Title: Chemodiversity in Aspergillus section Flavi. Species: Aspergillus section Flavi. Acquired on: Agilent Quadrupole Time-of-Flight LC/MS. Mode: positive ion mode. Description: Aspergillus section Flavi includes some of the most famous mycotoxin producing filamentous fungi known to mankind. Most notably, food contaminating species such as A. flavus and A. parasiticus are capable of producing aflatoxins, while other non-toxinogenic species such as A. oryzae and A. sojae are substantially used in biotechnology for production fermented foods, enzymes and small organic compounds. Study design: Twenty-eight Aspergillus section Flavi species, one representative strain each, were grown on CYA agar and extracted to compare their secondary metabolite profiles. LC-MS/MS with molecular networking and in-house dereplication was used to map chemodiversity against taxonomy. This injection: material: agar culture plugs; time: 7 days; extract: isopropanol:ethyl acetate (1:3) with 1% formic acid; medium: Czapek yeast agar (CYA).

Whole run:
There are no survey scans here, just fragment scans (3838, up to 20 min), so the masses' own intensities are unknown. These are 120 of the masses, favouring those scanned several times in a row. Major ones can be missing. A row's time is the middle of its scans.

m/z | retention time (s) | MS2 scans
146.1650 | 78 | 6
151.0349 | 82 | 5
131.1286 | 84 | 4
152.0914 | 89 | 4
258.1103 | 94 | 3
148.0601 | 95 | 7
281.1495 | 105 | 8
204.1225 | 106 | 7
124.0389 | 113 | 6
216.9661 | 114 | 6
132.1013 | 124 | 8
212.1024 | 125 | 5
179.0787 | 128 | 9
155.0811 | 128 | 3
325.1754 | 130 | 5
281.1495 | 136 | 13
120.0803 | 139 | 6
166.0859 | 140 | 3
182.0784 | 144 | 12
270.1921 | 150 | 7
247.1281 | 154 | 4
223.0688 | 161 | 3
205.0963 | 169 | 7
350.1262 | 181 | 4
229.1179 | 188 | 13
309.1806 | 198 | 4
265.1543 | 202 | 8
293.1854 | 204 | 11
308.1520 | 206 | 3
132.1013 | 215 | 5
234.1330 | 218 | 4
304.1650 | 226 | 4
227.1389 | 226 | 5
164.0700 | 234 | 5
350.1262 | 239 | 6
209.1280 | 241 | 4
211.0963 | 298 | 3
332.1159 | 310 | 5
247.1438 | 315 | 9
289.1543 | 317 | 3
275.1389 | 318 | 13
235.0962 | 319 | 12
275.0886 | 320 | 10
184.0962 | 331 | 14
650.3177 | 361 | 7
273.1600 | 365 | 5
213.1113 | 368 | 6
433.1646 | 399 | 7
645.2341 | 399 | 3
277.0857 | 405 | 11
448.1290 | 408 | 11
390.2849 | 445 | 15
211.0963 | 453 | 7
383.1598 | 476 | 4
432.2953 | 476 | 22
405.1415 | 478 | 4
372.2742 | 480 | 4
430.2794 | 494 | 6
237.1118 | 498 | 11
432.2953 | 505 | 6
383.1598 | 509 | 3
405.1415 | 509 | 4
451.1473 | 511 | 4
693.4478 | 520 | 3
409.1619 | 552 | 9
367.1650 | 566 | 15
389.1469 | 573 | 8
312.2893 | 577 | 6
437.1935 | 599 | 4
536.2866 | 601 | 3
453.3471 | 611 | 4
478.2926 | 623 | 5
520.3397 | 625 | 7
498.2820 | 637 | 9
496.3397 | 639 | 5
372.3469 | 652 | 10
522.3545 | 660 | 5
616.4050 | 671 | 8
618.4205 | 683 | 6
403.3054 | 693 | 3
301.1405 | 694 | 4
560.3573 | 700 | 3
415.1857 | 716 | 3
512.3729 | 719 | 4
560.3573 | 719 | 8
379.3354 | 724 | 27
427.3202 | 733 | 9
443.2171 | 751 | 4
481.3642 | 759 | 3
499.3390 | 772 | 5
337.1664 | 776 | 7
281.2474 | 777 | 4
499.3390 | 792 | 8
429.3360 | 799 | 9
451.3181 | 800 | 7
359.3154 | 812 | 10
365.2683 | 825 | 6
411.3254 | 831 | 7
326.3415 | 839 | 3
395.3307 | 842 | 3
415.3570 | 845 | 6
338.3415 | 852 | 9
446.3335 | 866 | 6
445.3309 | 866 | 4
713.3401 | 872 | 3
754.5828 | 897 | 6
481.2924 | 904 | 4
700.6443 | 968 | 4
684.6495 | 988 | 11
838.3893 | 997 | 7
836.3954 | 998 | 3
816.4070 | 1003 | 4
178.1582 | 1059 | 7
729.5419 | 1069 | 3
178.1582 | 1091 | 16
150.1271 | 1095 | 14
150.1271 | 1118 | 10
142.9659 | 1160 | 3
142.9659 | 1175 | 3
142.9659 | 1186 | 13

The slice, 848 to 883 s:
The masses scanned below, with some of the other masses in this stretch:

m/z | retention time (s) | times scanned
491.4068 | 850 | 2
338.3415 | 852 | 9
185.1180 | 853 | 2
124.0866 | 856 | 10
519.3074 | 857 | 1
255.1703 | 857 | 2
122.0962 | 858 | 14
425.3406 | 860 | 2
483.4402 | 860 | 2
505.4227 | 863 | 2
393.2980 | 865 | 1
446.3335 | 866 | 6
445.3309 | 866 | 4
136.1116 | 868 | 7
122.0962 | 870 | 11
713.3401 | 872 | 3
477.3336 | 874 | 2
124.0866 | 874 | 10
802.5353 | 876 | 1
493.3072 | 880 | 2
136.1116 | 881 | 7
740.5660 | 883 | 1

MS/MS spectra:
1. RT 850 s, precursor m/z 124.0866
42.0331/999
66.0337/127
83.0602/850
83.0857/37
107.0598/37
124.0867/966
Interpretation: The ion is C6H10N3+.
Peaks:
  124.0867: C6H10N3+ (precursor)
  83.0602: C4H7N2+
  66.0337: C4H4N+
  42.0331: C2H4N+

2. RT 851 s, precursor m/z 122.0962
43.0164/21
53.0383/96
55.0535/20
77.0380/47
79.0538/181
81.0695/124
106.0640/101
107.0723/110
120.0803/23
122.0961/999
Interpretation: The ion is C8H12N+.
Peaks:
  122.0961: C8H12N+ (precursor)
  107.0723: C7H9N+•
  106.0640: C7H8N+
  81.0695: C6H9+
  79.0538: C6H7+
  77.0380: C6H5+
  55.0535: C4H7+
  53.0383: C4H5+

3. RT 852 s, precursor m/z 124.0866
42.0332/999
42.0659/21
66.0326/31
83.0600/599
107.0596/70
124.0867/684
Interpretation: The ion is C6H10N3+.
Peaks:
  124.0867: C6H10N3+ (precursor)
  107.0596: C6H7N2+
  83.0600: C4H7N2+
  42.0332: C2H4N+

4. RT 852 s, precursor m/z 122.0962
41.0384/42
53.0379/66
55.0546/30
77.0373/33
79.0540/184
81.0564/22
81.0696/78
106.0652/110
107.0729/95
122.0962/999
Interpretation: The ion is C8H12N+.
Peaks:
  122.0962: C8H12N+ (precursor)
  107.0729: C7H9N+•
  106.0652: C7H8N+
  81.0696: C6H9+
  79.0540: C6H7+
  55.0546: C4H7+
  53.0379: C4H5+
  41.0384: C3H5+

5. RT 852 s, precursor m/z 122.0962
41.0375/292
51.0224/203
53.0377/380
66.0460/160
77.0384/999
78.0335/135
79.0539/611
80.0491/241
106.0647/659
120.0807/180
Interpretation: The ion is C8H12N+.
Peaks:
  106.0647: C7H8N+
  80.0491: C5H6N+
  79.0539: C6H7+
  78.0335: C5H4N+
  77.0384: C6H5+
  53.0377: C4H5+
  51.0224: C4H3+
  41.0375: C3H5+

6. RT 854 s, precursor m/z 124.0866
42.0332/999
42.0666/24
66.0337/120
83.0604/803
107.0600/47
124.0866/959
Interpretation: The ion is C6H10N3+.
Peaks:
  124.0866: C6H10N3+ (precursor)
  107.0600: C6H7N2+
  83.0604: C4H7N2+
  66.0337: C4H4N+
  42.0332: C2H4N+

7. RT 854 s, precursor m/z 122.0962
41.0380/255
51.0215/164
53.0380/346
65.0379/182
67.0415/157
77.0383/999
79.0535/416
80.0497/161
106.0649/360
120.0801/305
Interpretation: The ion is C8H12N+.
Peaks:
  106.0649: C7H8N+
  80.0497: C5H6N+
  79.0535: C6H7+
  77.0383: C6H5+
  65.0379: C5H5+
  53.0380: C4H5+
  41.0380: C3H5+

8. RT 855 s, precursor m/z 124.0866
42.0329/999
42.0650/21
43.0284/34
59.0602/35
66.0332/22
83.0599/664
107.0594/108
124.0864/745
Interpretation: The ion is C6H10N3+.
Peaks:
  124.0864: C6H10N3+ (precursor)
  107.0594: C6H7N2+
  83.0599: C4H7N2+
  42.0329: C2H4N+

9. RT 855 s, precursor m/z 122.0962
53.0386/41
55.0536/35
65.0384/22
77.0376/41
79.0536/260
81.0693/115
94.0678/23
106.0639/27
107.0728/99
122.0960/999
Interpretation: The ion is C8H12N+.
Peaks:
  122.0960: C8H12N+ (precursor)
  107.0728: C7H9N+•
  106.0639: C7H8N+
  81.0693: C6H9+
  79.0536: C6H7+
  77.0376: C6H5+
  65.0384: C5H5+
  55.0536: C4H7+
  53.0386: C4H5+

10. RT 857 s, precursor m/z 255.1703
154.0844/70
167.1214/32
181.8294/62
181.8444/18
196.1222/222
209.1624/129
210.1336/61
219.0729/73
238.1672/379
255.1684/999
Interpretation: The ion is C13H23N2O3+. A better scan would help confirm this.

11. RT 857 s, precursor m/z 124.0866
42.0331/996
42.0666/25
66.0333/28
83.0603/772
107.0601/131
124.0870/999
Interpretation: The ion is C6H10N3+.
Peaks:
  124.0870: C6H10N3+ (precursor)
  107.0601: C6H7N2+
  83.0603: C4H7N2+
  42.0331: C2H4N+

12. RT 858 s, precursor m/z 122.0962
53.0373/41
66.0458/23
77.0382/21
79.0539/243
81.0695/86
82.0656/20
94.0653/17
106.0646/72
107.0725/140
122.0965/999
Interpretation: The ion is C8H12N+.
Peaks:
  122.0965: C8H12N+ (precursor)
  107.0725: C7H9N+•
  106.0646: C7H8N+
  94.0653: C6H8N+
  82.0656: C5H8N+
  81.0695: C6H9+
  79.0539: C6H7+
  77.0382: C6H5+

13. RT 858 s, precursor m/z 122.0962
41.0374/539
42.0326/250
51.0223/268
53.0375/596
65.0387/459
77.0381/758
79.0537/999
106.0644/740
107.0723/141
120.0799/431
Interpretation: The ion is C8H12N+. Likely class: Pyridines and derivatives.
Peaks:
  107.0723: C7H9N+•
  106.0644: C7H8N+
  79.0537: C6H7+
  77.0381: C6H5+
  65.0387: C5H5+
  53.0375: C4H5+
  51.0223: C4H3+

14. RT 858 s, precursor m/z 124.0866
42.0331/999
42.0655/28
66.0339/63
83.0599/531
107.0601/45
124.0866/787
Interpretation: The ion is C6H10N3+.
Peaks:
  124.0866: C6H10N3+ (precursor)
  107.0601: C6H7N2+
  83.0599: C4H7N2+
  66.0339: C4H4N+
  42.0331: C2H4N+

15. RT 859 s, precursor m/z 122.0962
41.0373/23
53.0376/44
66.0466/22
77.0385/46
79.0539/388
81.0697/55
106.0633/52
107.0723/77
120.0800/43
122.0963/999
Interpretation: Likely formula C8H11N ([M+H]+, ion C8H12N+).
Peaks:
  122.0963: C8H12N+ (precursor)
  107.0723: C7H9N+•
  81.0697: C6H9+
  79.0539: C6H7+
  77.0385: C6H5+
  53.0376: C4H5+
Candidates for C8H11N [M+H]+, with the chance of each:
  2,4,6-Trimethylpyridine, Cc1cc(C)nc(C)c1: 48%
  2,3,6-trimethylpyridine, Cc1ccc(C)c(C)n1: 6%
  none of these: 46%

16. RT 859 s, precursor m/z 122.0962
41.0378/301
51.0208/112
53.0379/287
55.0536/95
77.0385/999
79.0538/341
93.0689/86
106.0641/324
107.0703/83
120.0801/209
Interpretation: Likely formula C8H11N ([M+H]+, ion C8H12N+).
Peaks:
  106.0641: C7H8N+
  93.0689: C7H9+
  79.0538: C6H7+
  77.0385: C6H5+
  55.0536: C4H7+
  53.0379: C4H5+
  41.0378: C3H5+
Candidates for C8H11N [M+H]+, with the chance of each:
  2,4,6-Trimethylpyridine, Cc1cc(C)nc(C)c1: 28%
  2,3,6-trimethylpyridine, Cc1ccc(C)c(C)n1: 6%
  2,3,5-Trimethylpyridine, Cc1cnc(C)c(C)c1: 4%
  none of these: 62%

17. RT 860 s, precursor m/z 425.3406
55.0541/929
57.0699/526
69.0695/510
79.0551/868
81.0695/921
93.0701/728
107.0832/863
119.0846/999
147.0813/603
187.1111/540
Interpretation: The ion is C29H45O2+.
Peaks:
  187.1111: C13H15O+
  119.0846: C9H11+
  93.0701: C7H9+
  81.0695: C6H9+
  69.0695: C5H9+
  57.0699: C4H9+
  55.0541: C4H7+

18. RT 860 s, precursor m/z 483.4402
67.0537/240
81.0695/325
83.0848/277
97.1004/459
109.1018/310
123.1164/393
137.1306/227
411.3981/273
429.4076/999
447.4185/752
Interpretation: Likely formula C30H58O4 ([M+H]+, ion C30H59O4+).
Peaks:
  447.4185: C30H55O2+
  429.4076: C30H53O+
  411.3981: C30H51+
  123.1164: C9H15+
  109.1018: C8H13+
  97.1004: C7H13+
  83.0848: C6H11+
  81.0695: C6H9+
  67.0537: C5H7+
Candidates for C30H58O4 [M+H]+, with the chance of each:
  Equisetolic acid, O=C(O)CCCCCCCCCCCCCCCCCCCCCCCCCCCCC(=O)O: 7%
  CCCCCCCCCCC(O)C1CCC(C2CCC(C(O)CCCCCCCCCC)O2)O1: 5%
  13,16-dimethyloctacosanedioic acid, CC(CCCCCCCCCCCC(=O)O)CCC(C)CCCCCCCCCCCC(=O)O: 3%
  none of these: 85%

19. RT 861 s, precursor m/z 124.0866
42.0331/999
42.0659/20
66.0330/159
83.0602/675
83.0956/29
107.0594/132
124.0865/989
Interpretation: The ion is C6H10N3+.
Peaks:
  124.0865: C6H10N3+ (precursor)
  107.0594: C6H7N2+
  83.0602: C4H7N2+
  66.0330: C4H4N+
  42.0331: C2H4N+

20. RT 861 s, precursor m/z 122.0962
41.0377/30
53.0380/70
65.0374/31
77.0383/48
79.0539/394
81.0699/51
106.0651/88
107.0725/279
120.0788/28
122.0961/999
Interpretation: Likely formula C8H11N ([M+H]+, ion C8H12N+). Likely class: Pyridines and derivatives.
Peaks:
  122.0961: C8H12N+ (precursor)
  107.0725: C7H9N+•
  106.0651: C7H8N+
  81.0699: C6H9+
  79.0539: C6H7+
  77.0383: C6H5+
  65.0374: C5H5+
  53.0380: C4H5+
  41.0377: C3H5+
Candidates for C8H11N [M+H]+, with the chance of each:
  2,4,6-Trimethylpyridine, Cc1cc(C)nc(C)c1: 48%
  2,3,6-trimethylpyridine, Cc1ccc(C)c(C)n1: 6%
  none of these: 46%

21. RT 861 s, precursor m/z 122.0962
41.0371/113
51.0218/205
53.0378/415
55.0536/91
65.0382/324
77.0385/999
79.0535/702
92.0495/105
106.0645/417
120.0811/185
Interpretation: Likely formula C8H11N ([M+H]+, ion C8H12N+).
Peaks:
  106.0645: C7H8N+
  92.0495: C6H6N+
  79.0535: C6H7+
  77.0385: C6H5+
  65.0382: C5H5+
  55.0536: C4H7+
  53.0378: C4H5+
  51.0218: C4H3+
Candidates for C8H11N [M+H]+, with the chance of each:
  2,4,6-Trimethylpyridine, Cc1cc(C)nc(C)c1: 28%
  2,3,6-trimethylpyridine, Cc1ccc(C)c(C)n1: 6%
  2,3,5-Trimethylpyridine, Cc1cnc(C)c(C)c1: 4%
  none of these: 62%

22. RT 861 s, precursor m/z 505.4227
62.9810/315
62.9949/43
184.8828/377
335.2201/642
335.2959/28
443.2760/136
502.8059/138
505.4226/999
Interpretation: Comes out with scan 18, and the two masses fit one molecule, C30H58O4, as [M+H]+ there and [M+Na]+ here. So this ion is probably C30H58NaO4+.

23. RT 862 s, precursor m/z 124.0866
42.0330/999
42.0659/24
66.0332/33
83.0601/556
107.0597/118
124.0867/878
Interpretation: The ion is C6H10N3+.
Peaks:
  124.0867: C6H10N3+ (precursor)
  107.0597: C6H7N2+
  83.0601: C4H7N2+
  42.0330: C2H4N+

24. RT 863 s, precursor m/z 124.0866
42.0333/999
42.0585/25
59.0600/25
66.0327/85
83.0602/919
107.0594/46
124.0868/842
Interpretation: The ion is C6H10N3+.
Peaks:
  124.0868: C6H10N3+ (precursor)
  107.0594: C6H7N2+
  83.0602: C4H7N2+
  66.0327: C4H4N+
  42.0333: C2H4N+

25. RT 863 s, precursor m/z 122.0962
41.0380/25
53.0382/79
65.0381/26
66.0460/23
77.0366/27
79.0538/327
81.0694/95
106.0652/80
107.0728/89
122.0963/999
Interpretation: Likely formula C8H11N ([M+H]+, ion C8H12N+). Likely class: Pyridines and derivatives.
Peaks:
  122.0963: C8H12N+ (precursor)
  107.0728: C7H9N+•
  106.0652: C7H8N+
  81.0694: C6H9+
  79.0538: C6H7+
  65.0381: C5H5+
  53.0382: C4H5+
  41.0380: C3H5+
Candidates for C8H11N [M+H]+, with the chance of each:
  2,4,6-Trimethylpyridine, Cc1cc(C)nc(C)c1: 48%
  2,3,6-trimethylpyridine, Cc1ccc(C)c(C)n1: 6%
  none of these: 46%

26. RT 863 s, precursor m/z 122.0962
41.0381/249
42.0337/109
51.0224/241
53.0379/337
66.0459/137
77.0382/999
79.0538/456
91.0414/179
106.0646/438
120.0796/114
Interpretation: Likely formula C8H11N ([M+H]+, ion C8H12N+).
Peaks:
  106.0646: C7H8N+
  79.0538: C6H7+
  77.0382: C6H5+
  53.0379: C4H5+
  51.0224: C4H3+
  42.0337: C2H4N+
  41.0381: C3H5+
Candidates for C8H11N [M+H]+, with the chance of each:
  2,4,6-Trimethylpyridine, Cc1cc(C)nc(C)c1: 28%
  2,3,6-trimethylpyridine, Cc1ccc(C)c(C)n1: 6%
  2,3,5-Trimethylpyridine, Cc1cnc(C)c(C)c1: 4%
  none of these: 62%

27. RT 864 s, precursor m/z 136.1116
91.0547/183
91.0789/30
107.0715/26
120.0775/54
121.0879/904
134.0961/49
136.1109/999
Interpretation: The ion is C9H14N+.
Peaks:
  136.1109: C9H14N+ (precursor)
  121.0879: C8H11N+•
  91.0547: C7H7+

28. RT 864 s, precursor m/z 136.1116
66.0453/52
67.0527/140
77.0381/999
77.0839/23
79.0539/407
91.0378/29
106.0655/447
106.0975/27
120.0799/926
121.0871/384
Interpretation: The ion is C9H14N+.
Peaks:
  120.0799: C8H10N+
  106.0655: C7H8N+
  79.0539: C6H7+
  77.0381: C6H5+

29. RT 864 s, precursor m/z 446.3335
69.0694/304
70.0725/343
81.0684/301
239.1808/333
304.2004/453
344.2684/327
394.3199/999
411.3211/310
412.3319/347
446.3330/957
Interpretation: Ion formula probably C28H45O4+. The selected precursor is its M+1 isotope peak.

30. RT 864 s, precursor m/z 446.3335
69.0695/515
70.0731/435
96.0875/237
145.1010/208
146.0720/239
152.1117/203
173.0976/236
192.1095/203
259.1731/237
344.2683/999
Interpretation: The ion is C28H45O4+. The selected precursor is its M+1 isotope peak.

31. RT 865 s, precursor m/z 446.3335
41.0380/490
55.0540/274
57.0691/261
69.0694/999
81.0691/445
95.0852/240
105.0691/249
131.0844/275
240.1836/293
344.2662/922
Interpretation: Ion formula probably C28H45O4+. The selected precursor is its M+1 isotope peak.

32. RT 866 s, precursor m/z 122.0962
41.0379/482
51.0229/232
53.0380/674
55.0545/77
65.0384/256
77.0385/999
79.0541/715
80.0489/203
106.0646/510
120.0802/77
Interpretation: The ion is C8H12N+.
Peaks:
  106.0646: C7H8N+
  80.0489: C5H6N+
  79.0541: C6H7+
  77.0385: C6H5+
  65.0384: C5H5+
  55.0545: C4H7+
  53.0380: C4H5+
  51.0229: C4H3+
  41.0379: C3H5+

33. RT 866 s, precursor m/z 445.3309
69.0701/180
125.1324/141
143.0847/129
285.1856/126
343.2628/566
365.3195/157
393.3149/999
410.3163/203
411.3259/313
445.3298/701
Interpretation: The ion is C28H45O4+.
Peaks:
  445.3298: C28H45O4+ (precursor)
  410.3163: C28H42O2+•
  365.3195: C27H41+
  343.2628: C23H35O2+
  143.0847: C11H11+
  125.1324: C9H17+
  69.0701: C5H9+

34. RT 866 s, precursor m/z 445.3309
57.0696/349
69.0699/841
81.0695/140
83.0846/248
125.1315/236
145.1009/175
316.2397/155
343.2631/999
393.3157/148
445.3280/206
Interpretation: The ion is C28H45O4+.
Peaks:
  445.3280: C28H45O4+ (precursor)
  343.2631: C23H35O2+
  316.2397: C21H32O2+•
  145.1009: C11H13+
  125.1315: C9H17+
  83.0846: C6H11+
  81.0695: C6H9+
  69.0699: C5H9+
  57.0696: C4H9+

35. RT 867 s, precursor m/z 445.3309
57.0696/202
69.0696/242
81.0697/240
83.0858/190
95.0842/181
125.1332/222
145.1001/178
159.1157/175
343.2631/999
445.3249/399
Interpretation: Likely formula C28H44O4 ([M+H]+, ion C28H45O4+).
Peaks:
  445.3249: C28H45O4+ (precursor)
  343.2631: C23H35O2+
  159.1157: C12H15+
  145.1001: C11H13+
  83.0858: C6H11+
  81.0697: C6H9+
  69.0696: C5H9+
  57.0696: C4H9+

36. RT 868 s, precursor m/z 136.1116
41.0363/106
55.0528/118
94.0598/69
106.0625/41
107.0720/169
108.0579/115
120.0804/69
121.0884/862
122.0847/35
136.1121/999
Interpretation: The ion is C9H14N+. A better scan would help confirm this.
Peaks:
  136.1121: C9H14N+ (precursor)
  121.0884: C8H11N+•
  120.0804: C8H10N+
  107.0720: C7H9N+•

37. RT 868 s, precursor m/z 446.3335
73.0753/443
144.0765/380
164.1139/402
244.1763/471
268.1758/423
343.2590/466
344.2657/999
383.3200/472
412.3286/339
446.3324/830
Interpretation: Ion formula probably C28H45O4+. The selected precursor is its M+1 isotope peak.

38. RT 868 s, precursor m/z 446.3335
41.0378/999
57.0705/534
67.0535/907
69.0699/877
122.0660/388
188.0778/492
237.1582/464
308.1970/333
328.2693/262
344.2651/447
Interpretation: Fragments with one fitting formula: 69.0699 C5H9+, 67.0535 C5H7+, 57.0705 C4H9+, 41.0378 C3H5+.

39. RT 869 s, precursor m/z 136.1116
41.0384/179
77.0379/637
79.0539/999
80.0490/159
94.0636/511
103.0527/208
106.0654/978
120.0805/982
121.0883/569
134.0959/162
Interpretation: The ion is C9H14N+.
Peaks:
  121.0883: C8H11N+•
  120.0805: C8H10N+
  106.0654: C7H8N+
  80.0490: C5H6N+
  79.0539: C6H7+
  77.0379: C6H5+
  41.0384: C3H5+

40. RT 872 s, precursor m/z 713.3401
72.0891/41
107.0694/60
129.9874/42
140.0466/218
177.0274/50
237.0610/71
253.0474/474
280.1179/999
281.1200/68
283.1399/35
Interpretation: Fragments with one fitting formula: 107.0694 C4H11O3+. Tentative formulas, best first: C39H50N2NaO9+ 0.15.

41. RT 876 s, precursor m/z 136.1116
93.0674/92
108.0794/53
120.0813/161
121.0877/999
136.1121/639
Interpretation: The ion is C9H14N+. A better scan would help confirm this.
Peaks:
  136.1121: C9H14N+ (precursor)
  121.0877: C8H11N+•
  120.0813: C8H10N+

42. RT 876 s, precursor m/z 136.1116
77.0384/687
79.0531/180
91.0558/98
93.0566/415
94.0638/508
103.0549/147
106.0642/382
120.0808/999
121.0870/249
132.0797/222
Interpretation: The ion is C9H14N+. A better scan would help confirm this.
Peaks:
  120.0808: C8H10N+
  106.0642: C7H8N+
  93.0566: C6H7N+•
  79.0531: C6H7+
  77.0384: C6H5+

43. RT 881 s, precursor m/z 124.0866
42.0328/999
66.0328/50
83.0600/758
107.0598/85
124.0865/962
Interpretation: The ion is C6H10N3+. A better scan would help confirm this.
Peaks:
  124.0865: C6H10N3+ (precursor)
  107.0598: C6H7N2+
  83.0600: C4H7N2+
  66.0328: C4H4N+
  42.0328: C2H4N+

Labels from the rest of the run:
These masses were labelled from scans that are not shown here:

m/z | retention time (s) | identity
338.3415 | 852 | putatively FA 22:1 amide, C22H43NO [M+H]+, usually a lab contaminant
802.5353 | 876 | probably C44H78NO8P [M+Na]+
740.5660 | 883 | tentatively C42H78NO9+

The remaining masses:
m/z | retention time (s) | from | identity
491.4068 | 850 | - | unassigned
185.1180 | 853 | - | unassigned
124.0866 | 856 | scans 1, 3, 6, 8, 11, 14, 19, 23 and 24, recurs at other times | C6H10N3+ (perhaps background, or a peak's tail)
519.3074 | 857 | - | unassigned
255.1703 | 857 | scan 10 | probably C13H23N2O3+
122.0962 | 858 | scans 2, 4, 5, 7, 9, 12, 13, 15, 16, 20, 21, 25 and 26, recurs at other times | probably C8H11N [M+H]+ (perhaps background, or a peak's tail)
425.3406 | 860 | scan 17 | C29H45O2+
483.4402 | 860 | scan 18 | probably C30H58O4 [M+H]+
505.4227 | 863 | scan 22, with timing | probably [M+Na]+ of the molecule that gives 483.4402 (C30H58O4)
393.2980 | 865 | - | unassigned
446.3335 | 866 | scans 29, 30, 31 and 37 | perhaps an isotope peak of C28H45O4+
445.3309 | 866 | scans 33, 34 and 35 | probably C28H44O4 [M+H]+
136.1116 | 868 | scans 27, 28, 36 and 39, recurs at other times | C9H14N+ (perhaps background, or a peak's tail)
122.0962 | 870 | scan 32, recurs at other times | C8H12N+ (perhaps background, or a peak's tail)
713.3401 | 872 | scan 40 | unassigned
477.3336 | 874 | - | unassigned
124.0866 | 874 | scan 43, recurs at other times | probably C6H10N3+ (perhaps background, or a peak's tail)
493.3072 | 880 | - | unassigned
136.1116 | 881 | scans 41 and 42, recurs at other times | probably C9H14N+ (perhaps background, or a peak's tail)

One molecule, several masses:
- At 860 s, 2 masses probably come from one molecule, C30H58O4: 483.4402 [M+H]+ and 505.4227 [M+Na]+.